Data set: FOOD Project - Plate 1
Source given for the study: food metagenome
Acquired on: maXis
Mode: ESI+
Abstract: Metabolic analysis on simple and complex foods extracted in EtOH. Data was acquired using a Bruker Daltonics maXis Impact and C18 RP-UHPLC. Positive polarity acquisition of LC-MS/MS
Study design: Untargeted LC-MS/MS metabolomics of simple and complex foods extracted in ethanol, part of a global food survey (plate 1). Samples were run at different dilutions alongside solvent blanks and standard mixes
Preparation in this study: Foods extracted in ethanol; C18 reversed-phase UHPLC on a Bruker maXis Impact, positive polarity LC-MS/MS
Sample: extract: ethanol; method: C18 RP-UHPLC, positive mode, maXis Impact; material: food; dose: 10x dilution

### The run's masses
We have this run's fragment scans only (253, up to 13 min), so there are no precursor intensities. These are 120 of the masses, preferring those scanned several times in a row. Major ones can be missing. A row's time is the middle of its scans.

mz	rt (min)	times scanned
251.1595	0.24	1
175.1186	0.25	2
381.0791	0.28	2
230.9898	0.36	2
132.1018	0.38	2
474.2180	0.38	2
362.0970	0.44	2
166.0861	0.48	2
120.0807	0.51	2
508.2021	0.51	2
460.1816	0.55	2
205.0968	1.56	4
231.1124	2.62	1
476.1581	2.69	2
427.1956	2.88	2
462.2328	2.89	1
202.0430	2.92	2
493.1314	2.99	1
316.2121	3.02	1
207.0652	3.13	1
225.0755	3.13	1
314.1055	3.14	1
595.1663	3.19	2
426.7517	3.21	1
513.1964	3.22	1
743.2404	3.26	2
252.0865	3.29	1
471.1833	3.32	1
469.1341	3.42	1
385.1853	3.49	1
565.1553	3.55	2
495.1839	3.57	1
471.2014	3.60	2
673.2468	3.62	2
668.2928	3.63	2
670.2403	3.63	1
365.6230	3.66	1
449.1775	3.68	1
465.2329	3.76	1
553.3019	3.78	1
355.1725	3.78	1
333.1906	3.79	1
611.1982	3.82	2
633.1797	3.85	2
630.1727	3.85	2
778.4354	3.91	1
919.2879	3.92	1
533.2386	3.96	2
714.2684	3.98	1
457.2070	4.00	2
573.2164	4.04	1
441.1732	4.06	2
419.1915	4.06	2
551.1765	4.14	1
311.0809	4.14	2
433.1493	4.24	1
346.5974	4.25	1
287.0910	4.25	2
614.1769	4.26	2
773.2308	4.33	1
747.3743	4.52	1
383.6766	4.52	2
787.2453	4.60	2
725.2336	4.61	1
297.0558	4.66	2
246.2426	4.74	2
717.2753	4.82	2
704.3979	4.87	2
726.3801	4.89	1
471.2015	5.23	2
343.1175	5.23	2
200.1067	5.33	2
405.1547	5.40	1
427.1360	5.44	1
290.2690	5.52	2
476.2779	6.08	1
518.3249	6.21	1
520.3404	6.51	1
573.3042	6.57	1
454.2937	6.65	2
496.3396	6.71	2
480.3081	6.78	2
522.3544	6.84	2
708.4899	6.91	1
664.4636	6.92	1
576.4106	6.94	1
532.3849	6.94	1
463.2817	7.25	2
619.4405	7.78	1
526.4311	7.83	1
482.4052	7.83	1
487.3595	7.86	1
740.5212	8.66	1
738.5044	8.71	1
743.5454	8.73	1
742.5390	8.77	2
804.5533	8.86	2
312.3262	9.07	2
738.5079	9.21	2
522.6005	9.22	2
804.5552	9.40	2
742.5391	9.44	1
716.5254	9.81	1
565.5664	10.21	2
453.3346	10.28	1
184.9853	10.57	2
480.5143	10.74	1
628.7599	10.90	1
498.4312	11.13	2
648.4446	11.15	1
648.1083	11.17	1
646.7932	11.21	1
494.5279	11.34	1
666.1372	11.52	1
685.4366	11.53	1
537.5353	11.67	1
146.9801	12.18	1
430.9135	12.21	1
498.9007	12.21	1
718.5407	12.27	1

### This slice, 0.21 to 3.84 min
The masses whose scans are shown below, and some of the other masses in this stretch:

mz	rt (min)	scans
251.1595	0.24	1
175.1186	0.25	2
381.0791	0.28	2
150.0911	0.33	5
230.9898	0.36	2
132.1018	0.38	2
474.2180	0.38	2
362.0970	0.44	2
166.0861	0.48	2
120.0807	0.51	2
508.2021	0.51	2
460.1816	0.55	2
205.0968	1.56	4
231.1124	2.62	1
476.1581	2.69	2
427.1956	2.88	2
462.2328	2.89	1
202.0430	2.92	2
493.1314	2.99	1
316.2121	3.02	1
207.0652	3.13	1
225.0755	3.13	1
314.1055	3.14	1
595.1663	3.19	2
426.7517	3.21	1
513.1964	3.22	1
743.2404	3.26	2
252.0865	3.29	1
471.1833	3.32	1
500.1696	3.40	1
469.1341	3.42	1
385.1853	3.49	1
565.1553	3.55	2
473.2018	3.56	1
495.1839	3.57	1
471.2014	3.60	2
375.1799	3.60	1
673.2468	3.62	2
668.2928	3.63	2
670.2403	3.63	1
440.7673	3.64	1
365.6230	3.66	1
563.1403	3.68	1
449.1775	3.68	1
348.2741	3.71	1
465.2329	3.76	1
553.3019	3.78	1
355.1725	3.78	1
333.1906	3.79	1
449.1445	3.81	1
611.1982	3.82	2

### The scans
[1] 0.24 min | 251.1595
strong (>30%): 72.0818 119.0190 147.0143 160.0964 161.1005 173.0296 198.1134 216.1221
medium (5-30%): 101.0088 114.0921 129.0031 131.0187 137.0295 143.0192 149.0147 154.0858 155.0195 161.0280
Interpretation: The ion is C10H23N2O5+. This scan alone may not settle the call. Much of the strong signal is not assigned to this ion.

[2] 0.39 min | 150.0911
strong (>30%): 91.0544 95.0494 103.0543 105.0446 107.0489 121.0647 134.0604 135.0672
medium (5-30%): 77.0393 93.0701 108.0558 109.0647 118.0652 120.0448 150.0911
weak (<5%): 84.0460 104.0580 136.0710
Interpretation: The ion is C9H12NO+. Estimated probability 1.00.
Annotated peaks:
  150.0911 precursor
  135.0672 C8H9NO+•
  134.0604 C8H8NO+ (loss of CH4)
  121.0647 C8H9O+ (loss of CH3N)
  120.0448 C7H6NO+ (loss of C2H6)
  118.0652 C8H8N+ (loss of CH4O)
  109.0647 C7H9O+ (loss of C2H3N)
  107.0489 C7H7O+ (loss of C2H5N)
  103.0543 C8H7+ (loss of CH5NO)
  95.0494 C6H7O+ (loss of C3H5N)
  93.0701 C7H9+ (loss of C2H3NO)
  91.0544 C7H7+ (loss of C2H5NO)
  77.0393 C6H5+ (loss of C3H7NO)

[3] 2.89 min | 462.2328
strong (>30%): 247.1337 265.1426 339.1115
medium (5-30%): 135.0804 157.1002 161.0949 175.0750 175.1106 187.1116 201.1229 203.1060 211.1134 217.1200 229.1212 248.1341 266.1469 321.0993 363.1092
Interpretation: Small ions: 135.0804 C9H11O+.

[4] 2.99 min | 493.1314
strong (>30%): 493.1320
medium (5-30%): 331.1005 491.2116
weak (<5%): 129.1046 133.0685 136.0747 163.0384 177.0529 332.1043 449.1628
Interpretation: Tentative composition C21H26NaO12+.

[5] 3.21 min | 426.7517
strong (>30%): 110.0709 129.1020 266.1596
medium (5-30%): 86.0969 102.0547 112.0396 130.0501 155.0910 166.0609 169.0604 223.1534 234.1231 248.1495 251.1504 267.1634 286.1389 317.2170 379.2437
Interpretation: Small ions: 169.0604 C7H9N2O3+, 130.0501 C5H8NO3+, 112.0396 C5H6NO2+, 110.0709 C5H8N3+, 102.0547 C4H8NO2+, 86.0969 C5H12N+. Often a marker: 110.0709 (histidine immonium), 86.0969 (leucine or isoleucine immonium); isomers are possible.

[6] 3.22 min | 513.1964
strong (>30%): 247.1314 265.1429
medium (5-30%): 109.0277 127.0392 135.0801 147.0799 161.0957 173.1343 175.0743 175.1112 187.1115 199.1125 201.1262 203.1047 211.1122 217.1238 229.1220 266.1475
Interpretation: Likely formula C24H32O12 ([M+H]+, ion C24H33O12+). Estimated probability 0.83.
Annotated peaks:
  265.1429 C15H21O4+
  229.1220 C15H17O2+
  211.1122 C15H15O+
  199.1125 C14H15O+
  187.1115 C13H15O+
  175.1112 C12H15O+
  175.0743 C11H11O2+
  161.0957 C11H13O+
  147.0799 C10H11O+
  135.0801 C9H11O+
  127.0392 C6H7O3+
  109.0277 C6H5O2+

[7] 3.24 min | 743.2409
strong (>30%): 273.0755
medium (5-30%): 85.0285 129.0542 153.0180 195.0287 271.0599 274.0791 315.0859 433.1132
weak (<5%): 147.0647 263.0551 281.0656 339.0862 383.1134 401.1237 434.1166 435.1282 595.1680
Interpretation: Likely formula C33H42O19 ([M+H]+, ion C33H43O19+). Estimated probability 0.88. Class: Flavonoids.
Annotated peaks:
  595.1680 C27H31O15+ (loss of C6H12O4)
  433.1132 C21H21O10+
  383.1134 C21H19O7+
  339.0862 C19H15O6+
  315.0859 C17H15O6+
  273.0755 C15H13O5+
  271.0599 C15H11O5+
  195.0287 C9H7O5+
  153.0180 C7H5O4+
  129.0542 C6H9O3+
  85.0285 C4H5O2+
Ranked candidates for C33H42O19 [M+H]+:
  CC1OC(OCC2OC(Oc3cc(O)c4c(c3)OC(c3ccc(OC5OC(CO)C(O)C(O)C5O)cc3)CC4=O)C(O)C(O)C2O)C(O)C(O)C1O, p=0.08
  CC1OC(OC2C(Oc3cc(O)c4c(c3)OC(c3ccc(O)cc3)CC4=O)OC(COC3OC(CO)C(O)C(O)C3O)C(O)C2O)C(O)C(O)C1O (in silico), p=0.08
  CC1OC(OC2C(Oc3cc(O)c4c(c3)OC(c3ccc(O)cc3)CC4=O)OC(CO)C(O)C2O)C(O)C(O)C1OC1OC(CO)C(O)C(O)C1O, p=0.06
  CC1OC(OC2C(Oc3cc(O)c4c(c3)OC(c3ccc(OC5OC(CO)C(O)C(O)C5O)cc3)CC4=O)OC(CO)C(O)C2O)C(O)C(O)C1O, p=0.04
  none of these, p=0.74

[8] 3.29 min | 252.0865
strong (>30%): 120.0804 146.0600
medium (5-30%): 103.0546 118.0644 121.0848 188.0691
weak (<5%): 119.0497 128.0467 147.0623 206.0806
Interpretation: Tentatively n-carboxyacetyl-d-phenylalanine, O=C(O)CC(=O)NC(Cc1ccccc1)C(=O)O (C12H13NO5, [M+H]+). Estimated probability 0.52.
Annotated peaks:
  146.0600 C9H8NO+ (loss of C3H6O4)
  120.0804 C8H10N+ (loss of C4H4O5)
  118.0644 C8H8N+ (loss of C4H6O5)
  103.0546 C8H7+ (loss of C4H7NO5)
Ranked candidates for C12H13NO5 [M+H]+:
  n-carboxyacetyl-d-phenylalanine, O=C(O)CC(=O)NC(Cc1ccccc1)C(=O)O, p=0.52
  none of these, p=0.48

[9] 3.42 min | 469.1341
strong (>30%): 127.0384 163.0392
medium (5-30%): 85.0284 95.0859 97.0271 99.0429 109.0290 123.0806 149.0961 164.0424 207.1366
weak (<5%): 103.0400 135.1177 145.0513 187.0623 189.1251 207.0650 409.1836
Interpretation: The ion is C21H25O12+. Estimated probability 0.98. Class: Saccharolipids.
Annotated peaks:
  163.0392 C9H7O3+
  149.0961 C10H13O+
  127.0384 C6H7O3+
  123.0806 C8H11O+
  109.0290 C6H5O2+
  95.0859 C7H11+
  85.0284 C4H5O2+

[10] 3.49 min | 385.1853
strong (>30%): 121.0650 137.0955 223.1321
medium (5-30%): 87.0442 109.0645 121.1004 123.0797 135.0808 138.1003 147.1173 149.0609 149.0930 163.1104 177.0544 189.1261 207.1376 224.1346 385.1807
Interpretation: Likely formula C19H28O8 ([M+H]+, ion C19H29O8+). Estimated probability 0.93.
Annotated peaks:
  223.1321 C13H19O3+ (loss of C6H10O5)
  207.1376 C13H19O2+ (loss of C6H10O6)
  177.0544 C10H9O3+
  147.1173 C11H15+
  137.0955 C9H13O+
  135.0808 C9H11O+
  123.0797 C8H11O+
  121.1004 C9H13+
  121.0650 C8H9O+
  109.0645 C7H9O+
  87.0442 C4H7O2+
Ranked candidates for C19H28O8 [M+H]+:
  CC1=CC(=O)CC(C)(C)C1C=CC(=O)COC1OC(CO)C(O)C(O)C1O (in silico), p=0.10
  Excoecarioside B, CC1C=CC2(O1)C(COC1OC(CO)C(O)C(O)C1O)=CC(=O)CC2(C)C, p=0.07
  none of these, p=0.83

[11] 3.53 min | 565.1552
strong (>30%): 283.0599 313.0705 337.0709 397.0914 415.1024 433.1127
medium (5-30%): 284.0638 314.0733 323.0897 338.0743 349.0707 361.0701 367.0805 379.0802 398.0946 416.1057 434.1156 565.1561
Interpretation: Likely formula C26H28O14 ([M+H]+, ion C26H29O14+). Estimated probability 0.95.
Annotated peaks:
  565.1561 precursor
  433.1127 C21H21O10+ (loss of C5H8O4)
  415.1024 C21H19O9+ (loss of C5H10O5)
  397.0914 C21H17O8+ (loss of C5H12O6)
  367.0805 C20H15O7+ (loss of C6H14O7)
  337.0709 C19H13O6+
  323.0897 C19H15O5+
  313.0705 C17H13O6+
  283.0599 C16H11O5+
Ranked candidates for C26H28O14 [M+H]+:
  O=c1cc(-c2ccc(O)cc2)oc2c(C3OC(CO)C(O)C(O)C3OC3OCC(O)C(O)C3O)c(O)cc(O)c12, p=0.34
  Isovitexin 2''-O-arabinoside, O=c1cc(-c2ccc(O)cc2)oc2cc(O)c(C3OC(CO)C(O)C(O)C3OC3OCC(O)C(O)C3O)c(O)c12, p=0.13
  none of these, p=0.53

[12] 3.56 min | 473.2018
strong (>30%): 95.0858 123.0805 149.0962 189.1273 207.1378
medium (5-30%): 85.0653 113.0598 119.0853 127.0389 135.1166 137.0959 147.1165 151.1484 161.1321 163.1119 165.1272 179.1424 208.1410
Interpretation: The ion is C22H33O11+. Estimated probability 0.99.
Annotated peaks:
  207.1378 C13H19O2+
  189.1273 C13H17O+
  179.1424 C12H19O+
  165.1272 C11H17O+
  163.1119 C11H15O+
  161.1321 C12H17+
  151.1484 C11H19+
  149.0962 C10H13O+
  147.1165 C11H15+
  137.0959 C9H13O+
  135.1166 C10H15+
  127.0389 C6H7O3+
  123.0805 C8H11O+
  119.0853 C9H11+
  113.0598 C6H9O2+
  95.0858 C7H11+
  85.0653 C5H9O+

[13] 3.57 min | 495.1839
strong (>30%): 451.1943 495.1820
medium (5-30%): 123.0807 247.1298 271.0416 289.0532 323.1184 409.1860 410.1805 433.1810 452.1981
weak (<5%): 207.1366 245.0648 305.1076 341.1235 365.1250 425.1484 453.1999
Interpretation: Likely formula C22H32O11 ([M+Na]+, ion C22H32NaO11+). Estimated probability 0.92.
Annotated peaks:
  495.1820 precursor
  451.1943 C21H32NaO9+ (loss of CO2)
  433.1810 C21H30NaO8+ (loss of CH2O3)
  409.1860 C21H29O8+ (loss of CH3NaO3)
  341.1235 C16H21O8+ (loss of C6H11NaO3)
  305.1076 C9H21O11+ (loss of C13H11Na)
  289.0532 C9H14NaO9+
  271.0416 C9H12NaO8+
  247.1298 C13H20NaO3+
  245.0648 C10H13O7+
  123.0807 C8H11O+

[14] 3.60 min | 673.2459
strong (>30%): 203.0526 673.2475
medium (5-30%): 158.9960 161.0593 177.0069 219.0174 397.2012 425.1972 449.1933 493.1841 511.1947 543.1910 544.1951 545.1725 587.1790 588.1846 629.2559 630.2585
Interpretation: [M+Na]+ of C32H42O14; a weak lead is CC1(C)OC2CC(=O)OCC23C1CC(=O)C1(C)C3CCC(C)(C(OC2OC(CO)C(O)C(O)C2O)c2ccoc2)C12OC2C(=O)O or something close to it. Estimated probability 0.52.
Annotated peaks:
  673.2475 precursor
  629.2559 C31H42NaO12+ (loss of CO2)
  493.1841 C26H30NaO8+ (loss of C6H12O6)
  449.1933 C25H30NaO6+
  397.2012 C24H29O5+
  203.0526 C6H12NaO6+
  161.0593 C10H9O2+

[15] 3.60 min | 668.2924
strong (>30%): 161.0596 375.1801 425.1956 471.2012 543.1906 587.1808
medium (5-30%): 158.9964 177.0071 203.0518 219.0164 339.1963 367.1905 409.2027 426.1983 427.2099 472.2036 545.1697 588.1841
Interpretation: Appears at about the same time as scan 14, and together they fit one molecule, C32H42O14, as [M+Na]+ there and [M+NH4]+ here. That would make the ion C32H46NO14+.
Annotated peaks:
  471.2012 C26H31O8+ (loss of C6H15NO6)
  427.2099 C25H31O6+
  425.1956 C25H29O6+
  409.2027 C25H29O5+
  375.1801 C21H27O6+
  367.1905 C23H27O4+
  339.1963 C22H27O3+
  161.0596 C10H9O2+
Ranked candidates for C32H42O14 [M+NH4]+:
  CC1(C)OC2CC(=O)OCC23C1CC(=O)C1(C)C3CCC(C)(C(OC2OC(CO)C(O)C(O)C2O)c2ccoc2)C12OC2C(=O)O, p=0.47
  Ichangin 4-glucoside, CC(C)(O)C1CC(=O)C2(C)C(CCC3(C)C(c4ccoc4)OC(=O)C4OC432)C12COC(=O)CC2OC1OC(CO)C(O)C(O)C1O, p=0.08
  none of these, p=0.45

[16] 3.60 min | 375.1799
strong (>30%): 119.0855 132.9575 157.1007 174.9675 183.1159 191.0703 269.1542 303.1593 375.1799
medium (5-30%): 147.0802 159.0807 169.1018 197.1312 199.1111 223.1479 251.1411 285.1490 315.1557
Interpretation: The ion is C21H27O6+. Estimated probability 0.97.
Annotated peaks:
  375.1799 precursor
  303.1593 C18H23O4+ (loss of C3H4O2)
  285.1490 C18H21O3+ (loss of C3H6O3)
  269.1542 C18H21O2+ (loss of C3H6O4)
  223.1479 C17H19+ (loss of C4H8O6)
  199.1111 C14H15O+ (loss of C7H12O5)
  191.0703 C11H11O3+ (loss of C10H16O3)
  183.1159 C14H15+ (loss of C7H12O6)
  169.1018 C13H13+
  159.0807 C11H11O+
  157.1007 C12H13+
  147.0802 C10H11O+
  119.0855 C9H11+

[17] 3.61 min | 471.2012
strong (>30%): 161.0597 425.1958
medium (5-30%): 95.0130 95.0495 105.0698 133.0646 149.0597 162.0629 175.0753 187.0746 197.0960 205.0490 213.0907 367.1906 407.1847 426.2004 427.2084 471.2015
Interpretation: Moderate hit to Limonin, CC1(C)OC2CC(=O)OCC23C1CC(=O)C1(C)C3CCC2(C)C(c3ccoc3)OC(=O)C3OC321; C26H30O8 as [M+H]+. The formula is firmer than the structure. (Prenol lipids).
Annotated peaks:
  471.2015 precursor
  425.1958 C25H29O6+ (loss of CH2O2)
  407.1847 C25H27O5+ (loss of CH2O2 + H2O)
  367.1906 C23H27O4+ (loss of C3H4O4)
  213.0907 C14H13O2+
  205.0490 C11H9O4+
  197.0960 C14H13O+
  187.0746 C12H11O2+
  175.0753 C11H11O2+
  161.0597 C10H9O2+
  149.0597 C9H9O2+
  133.0646 C9H9O+
  105.0698 C8H9+
  95.0495 C6H7O+
  95.0130 C5H3O2+

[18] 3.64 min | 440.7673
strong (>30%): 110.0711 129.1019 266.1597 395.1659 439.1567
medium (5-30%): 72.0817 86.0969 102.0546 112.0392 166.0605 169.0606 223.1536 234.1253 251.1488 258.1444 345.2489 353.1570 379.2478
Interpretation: Small ions: 169.0606 C7H9N2O3+, 112.0392 C5H6NO2+, 110.0711 C5H8N3+, 102.0546 C4H8NO2+, 86.0969 C5H12N+. Often a marker: 110.0711 (histidine immonium), 86.0969 (leucine or isoleucine immonium); isomers are possible.

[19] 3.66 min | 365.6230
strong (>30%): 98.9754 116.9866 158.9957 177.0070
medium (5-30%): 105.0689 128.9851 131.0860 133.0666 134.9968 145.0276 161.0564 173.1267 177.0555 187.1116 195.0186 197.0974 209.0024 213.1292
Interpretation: Small ions: 131.0860 C10H11+.

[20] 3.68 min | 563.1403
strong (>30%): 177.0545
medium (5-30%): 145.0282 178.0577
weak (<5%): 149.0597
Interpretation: Tentative composition C26H27O14+. Estimated probability 0.82.
Annotated peaks:
  177.0545 C10H9O3+
  145.0282 C9H5O2+
Ranked candidates for C26H26O14 [M+H]+:
  COc1cc(C=CC(=O)OC(C(=O)O)C(O)C(OC(=O)C=Cc2ccc(O)c(OC)c2)C(O)C(=O)O)ccc1O, p=0.26
  COc1cc(C=CC(=O)OC(C(=O)O)C(O)C(O)C(OC(=O)C=Cc2ccc(O)c(OC)c2)C(=O)O)ccc1O (in silico), p=0.09
  none of these, p=0.65

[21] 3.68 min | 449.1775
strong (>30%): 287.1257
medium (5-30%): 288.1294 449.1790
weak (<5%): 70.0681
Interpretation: Likely formula C21H30O9 ([M+Na]+, ion C21H30NaO9+). This scan alone may not settle the call. Estimated probability 0.87.
Annotated peaks:
  449.1790 precursor
  287.1257 C15H20NaO4+ (loss of C6H10O5)

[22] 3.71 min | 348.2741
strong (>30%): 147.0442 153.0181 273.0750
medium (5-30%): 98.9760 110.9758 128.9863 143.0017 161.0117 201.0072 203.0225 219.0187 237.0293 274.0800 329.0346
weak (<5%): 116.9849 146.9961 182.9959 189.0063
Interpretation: Tentative composition C18H38NO5+. This scan alone may not settle the call. Much of the strong signal is not assigned to this ion.

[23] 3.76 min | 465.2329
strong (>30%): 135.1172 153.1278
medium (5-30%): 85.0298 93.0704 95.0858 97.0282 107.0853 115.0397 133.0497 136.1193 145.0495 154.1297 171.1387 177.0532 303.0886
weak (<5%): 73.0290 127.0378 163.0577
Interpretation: The ion is C21H37O11+. Estimated probability 1.00.
Annotated peaks:
  171.1387 C10H19O2+
  153.1278 C10H17O+
  145.0495 C6H9O4+
  135.1172 C10H15+
  133.0497 C5H9O4+
  115.0397 C5H7O3+
  107.0853 C8H11+
  97.0282 C5H5O2+
  95.0858 C7H11+
  93.0704 C7H9+

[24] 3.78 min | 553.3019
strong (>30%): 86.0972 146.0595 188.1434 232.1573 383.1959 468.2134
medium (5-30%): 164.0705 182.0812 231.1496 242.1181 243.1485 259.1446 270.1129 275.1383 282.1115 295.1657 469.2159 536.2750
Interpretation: Likely formula C30H40N4O6 ([M+H]+, ion C30H41N4O6+). Estimated probability 0.92.
Annotated peaks:
  536.2750 C30H38N3O6+ (loss of NH3)
  468.2134 C25H30N3O6+ (loss of C5H11N)
  383.1959 C22H27N2O4+ (loss of C8H14N2O2)
  295.1657 C15H23N2O4+
  282.1115 C17H16NO3+
  275.1383 C15H19N2O3+
  270.1129 C16H16NO3+
  259.1446 C15H19N2O2+
  243.1485 C15H19N2O+
  242.1181 C15H16NO2+
  232.1573 C14H20N2O+•
  231.1496 C14H19N2O+
  188.1434 C13H18N+
  182.0812 C9H12NO3+
  164.0705 C9H10NO2+
  146.0595 C9H8NO+
  86.0972 C5H12N+

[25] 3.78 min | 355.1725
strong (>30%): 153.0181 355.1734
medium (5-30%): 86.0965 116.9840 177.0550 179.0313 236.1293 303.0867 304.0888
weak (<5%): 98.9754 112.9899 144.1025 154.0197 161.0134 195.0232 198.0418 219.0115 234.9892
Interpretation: Small ions: 144.1025 C7H14NO2+, 86.0965 C5H12N+.

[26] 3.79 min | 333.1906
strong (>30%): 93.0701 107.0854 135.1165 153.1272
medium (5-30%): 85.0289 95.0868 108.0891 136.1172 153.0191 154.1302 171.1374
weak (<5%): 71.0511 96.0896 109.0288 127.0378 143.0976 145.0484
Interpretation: Likely formula C16H28O7 ([M+H]+, ion C16H29O7+). Estimated probability 0.89. Class: Prenol lipids.
Annotated peaks:
  171.1374 C10H19O2+ (loss of C6H10O5)
  153.1272 C10H17O+ (loss of C6H12O6)
  153.0191 C7H5O4+
  135.1165 C10H15+ (loss of C6H14O7)
  107.0854 C8H11+
  93.0701 C7H9+
  85.0289 C4H5O2+

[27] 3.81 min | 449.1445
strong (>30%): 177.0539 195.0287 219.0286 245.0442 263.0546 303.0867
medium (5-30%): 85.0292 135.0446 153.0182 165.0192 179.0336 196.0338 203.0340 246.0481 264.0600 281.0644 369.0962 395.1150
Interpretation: Likely formula C22H24O10 ([M+H]+, ion C22H25O10+). Estimated probability 1.00. Class: Flavonoids.
Annotated peaks:
  369.0962 C20H17O7+
  303.0867 C16H15O6+ (loss of C6H10O4)
  281.0644 C13H13O7+ (loss of C9H12O3)
  263.0546 C13H11O6+ (loss of C9H14O4)
  245.0442 C13H9O5+
  219.0286 C11H7O5+
  203.0340 C11H7O4+
  195.0287 C9H7O5+
  179.0336 C9H7O4+
  177.0539 C10H9O3+
  153.0182 C7H5O4+
  135.0446 C8H7O2+
  85.0292 C4H5O2+

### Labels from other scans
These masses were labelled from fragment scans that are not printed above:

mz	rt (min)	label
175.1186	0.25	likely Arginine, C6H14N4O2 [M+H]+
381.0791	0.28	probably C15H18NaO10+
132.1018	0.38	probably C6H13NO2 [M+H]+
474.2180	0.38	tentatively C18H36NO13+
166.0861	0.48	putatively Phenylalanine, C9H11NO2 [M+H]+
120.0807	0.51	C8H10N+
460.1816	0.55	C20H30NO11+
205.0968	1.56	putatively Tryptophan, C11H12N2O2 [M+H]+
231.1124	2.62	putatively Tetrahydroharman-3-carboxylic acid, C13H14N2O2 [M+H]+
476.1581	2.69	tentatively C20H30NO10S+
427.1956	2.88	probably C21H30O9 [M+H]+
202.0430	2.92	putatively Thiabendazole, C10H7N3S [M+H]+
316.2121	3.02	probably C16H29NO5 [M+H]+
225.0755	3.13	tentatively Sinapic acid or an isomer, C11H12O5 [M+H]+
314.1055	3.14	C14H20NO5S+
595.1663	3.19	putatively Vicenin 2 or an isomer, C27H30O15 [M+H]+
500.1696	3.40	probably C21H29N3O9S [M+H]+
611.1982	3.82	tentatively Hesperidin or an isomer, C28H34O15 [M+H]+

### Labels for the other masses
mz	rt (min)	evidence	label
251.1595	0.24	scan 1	probably C10H23N2O5+ (the spectrum may be mixed)
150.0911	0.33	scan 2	C9H12NO+
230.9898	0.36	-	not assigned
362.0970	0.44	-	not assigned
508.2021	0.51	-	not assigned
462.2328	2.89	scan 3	not assigned
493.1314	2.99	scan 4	tentatively C21H26NaO12+
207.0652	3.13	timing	probably [M+H-H2O]+ of the molecule that gives 225.0755 (tentatively Sinapic acid or an isomer)
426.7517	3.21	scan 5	not assigned
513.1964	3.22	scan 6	probably C24H32O12 [M+H]+
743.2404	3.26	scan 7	probably C33H42O19 [M+H]+
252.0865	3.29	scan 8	tentatively n-carboxyacetyl-d-phenylalanine, C12H13NO5 [M+H]+
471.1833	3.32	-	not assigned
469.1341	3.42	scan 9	C21H25O12+
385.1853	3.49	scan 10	probably C19H28O8 [M+H]+
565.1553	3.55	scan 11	probably C26H28O14 [M+H]+
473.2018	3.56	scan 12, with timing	probably [M+H]+ of the molecule that gives 495.1839 (C22H32O11)
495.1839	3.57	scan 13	probably C22H32O11 [M+Na]+
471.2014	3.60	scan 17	tentatively Limonin or an isomer, C26H30O8 [M+H]+
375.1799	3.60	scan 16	C21H27O6+
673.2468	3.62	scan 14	tentatively CC1(C)OC2CC(=O)OCC23C1CC(=O)C1(C)C3CCC(C)(C(OC2OC(CO)C(O)C(O)C2O)c2ccoc2)C12OC2C(=O)O or an isomer, C32H42O14 [M+Na]+
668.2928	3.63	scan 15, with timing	probably [M+NH4]+ of the molecule that gives 673.2468 (C32H42O14)
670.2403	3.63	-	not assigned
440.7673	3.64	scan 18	not assigned
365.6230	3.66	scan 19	not assigned
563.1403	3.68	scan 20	tentatively C26H27O14+
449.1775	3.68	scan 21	probably C21H30O9 [M+Na]+
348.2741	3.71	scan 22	tentatively C18H38NO5+ (the spectrum may be mixed)
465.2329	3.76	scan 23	C21H37O11+
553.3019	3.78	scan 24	probably C30H40N4O6 [M+H]+
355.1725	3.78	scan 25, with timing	probably [M+Na]+ of the molecule that gives 333.1906 (C16H28O7)
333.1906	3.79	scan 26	probably C16H28O7 [M+H]+
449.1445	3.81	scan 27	probably C22H24O10 [M+H]+

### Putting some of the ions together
- At 3.13 min, 2 masses probably come from one molecule, tentatively Sinapic acid or an isomer (C11H12O5): 225.0755 [M+H]+ and 207.0652 [M+H-H2O]+.
- At 3.57 min, 2 masses probably come from one molecule, C22H32O11: 495.1839 [M+Na]+ and 473.2018 [M+H]+.
- At 3.62 min, 2 masses probably come from one molecule, tentatively CC1(C)OC2CC(=O)OCC23C1CC(=O)C1(C)C3CCC(C)(C(OC2OC(CO)C(O)C(O)C2O)c2ccoc2)C12OC2C(=O)O or an isomer (C32H42O14): 673.2468 [M+Na]+ and 668.2928 [M+NH4]+.
- At 3.79 min, 2 masses probably come from one molecule, C16H28O7: 333.1906 [M+H]+ and 355.1725 [M+Na]+.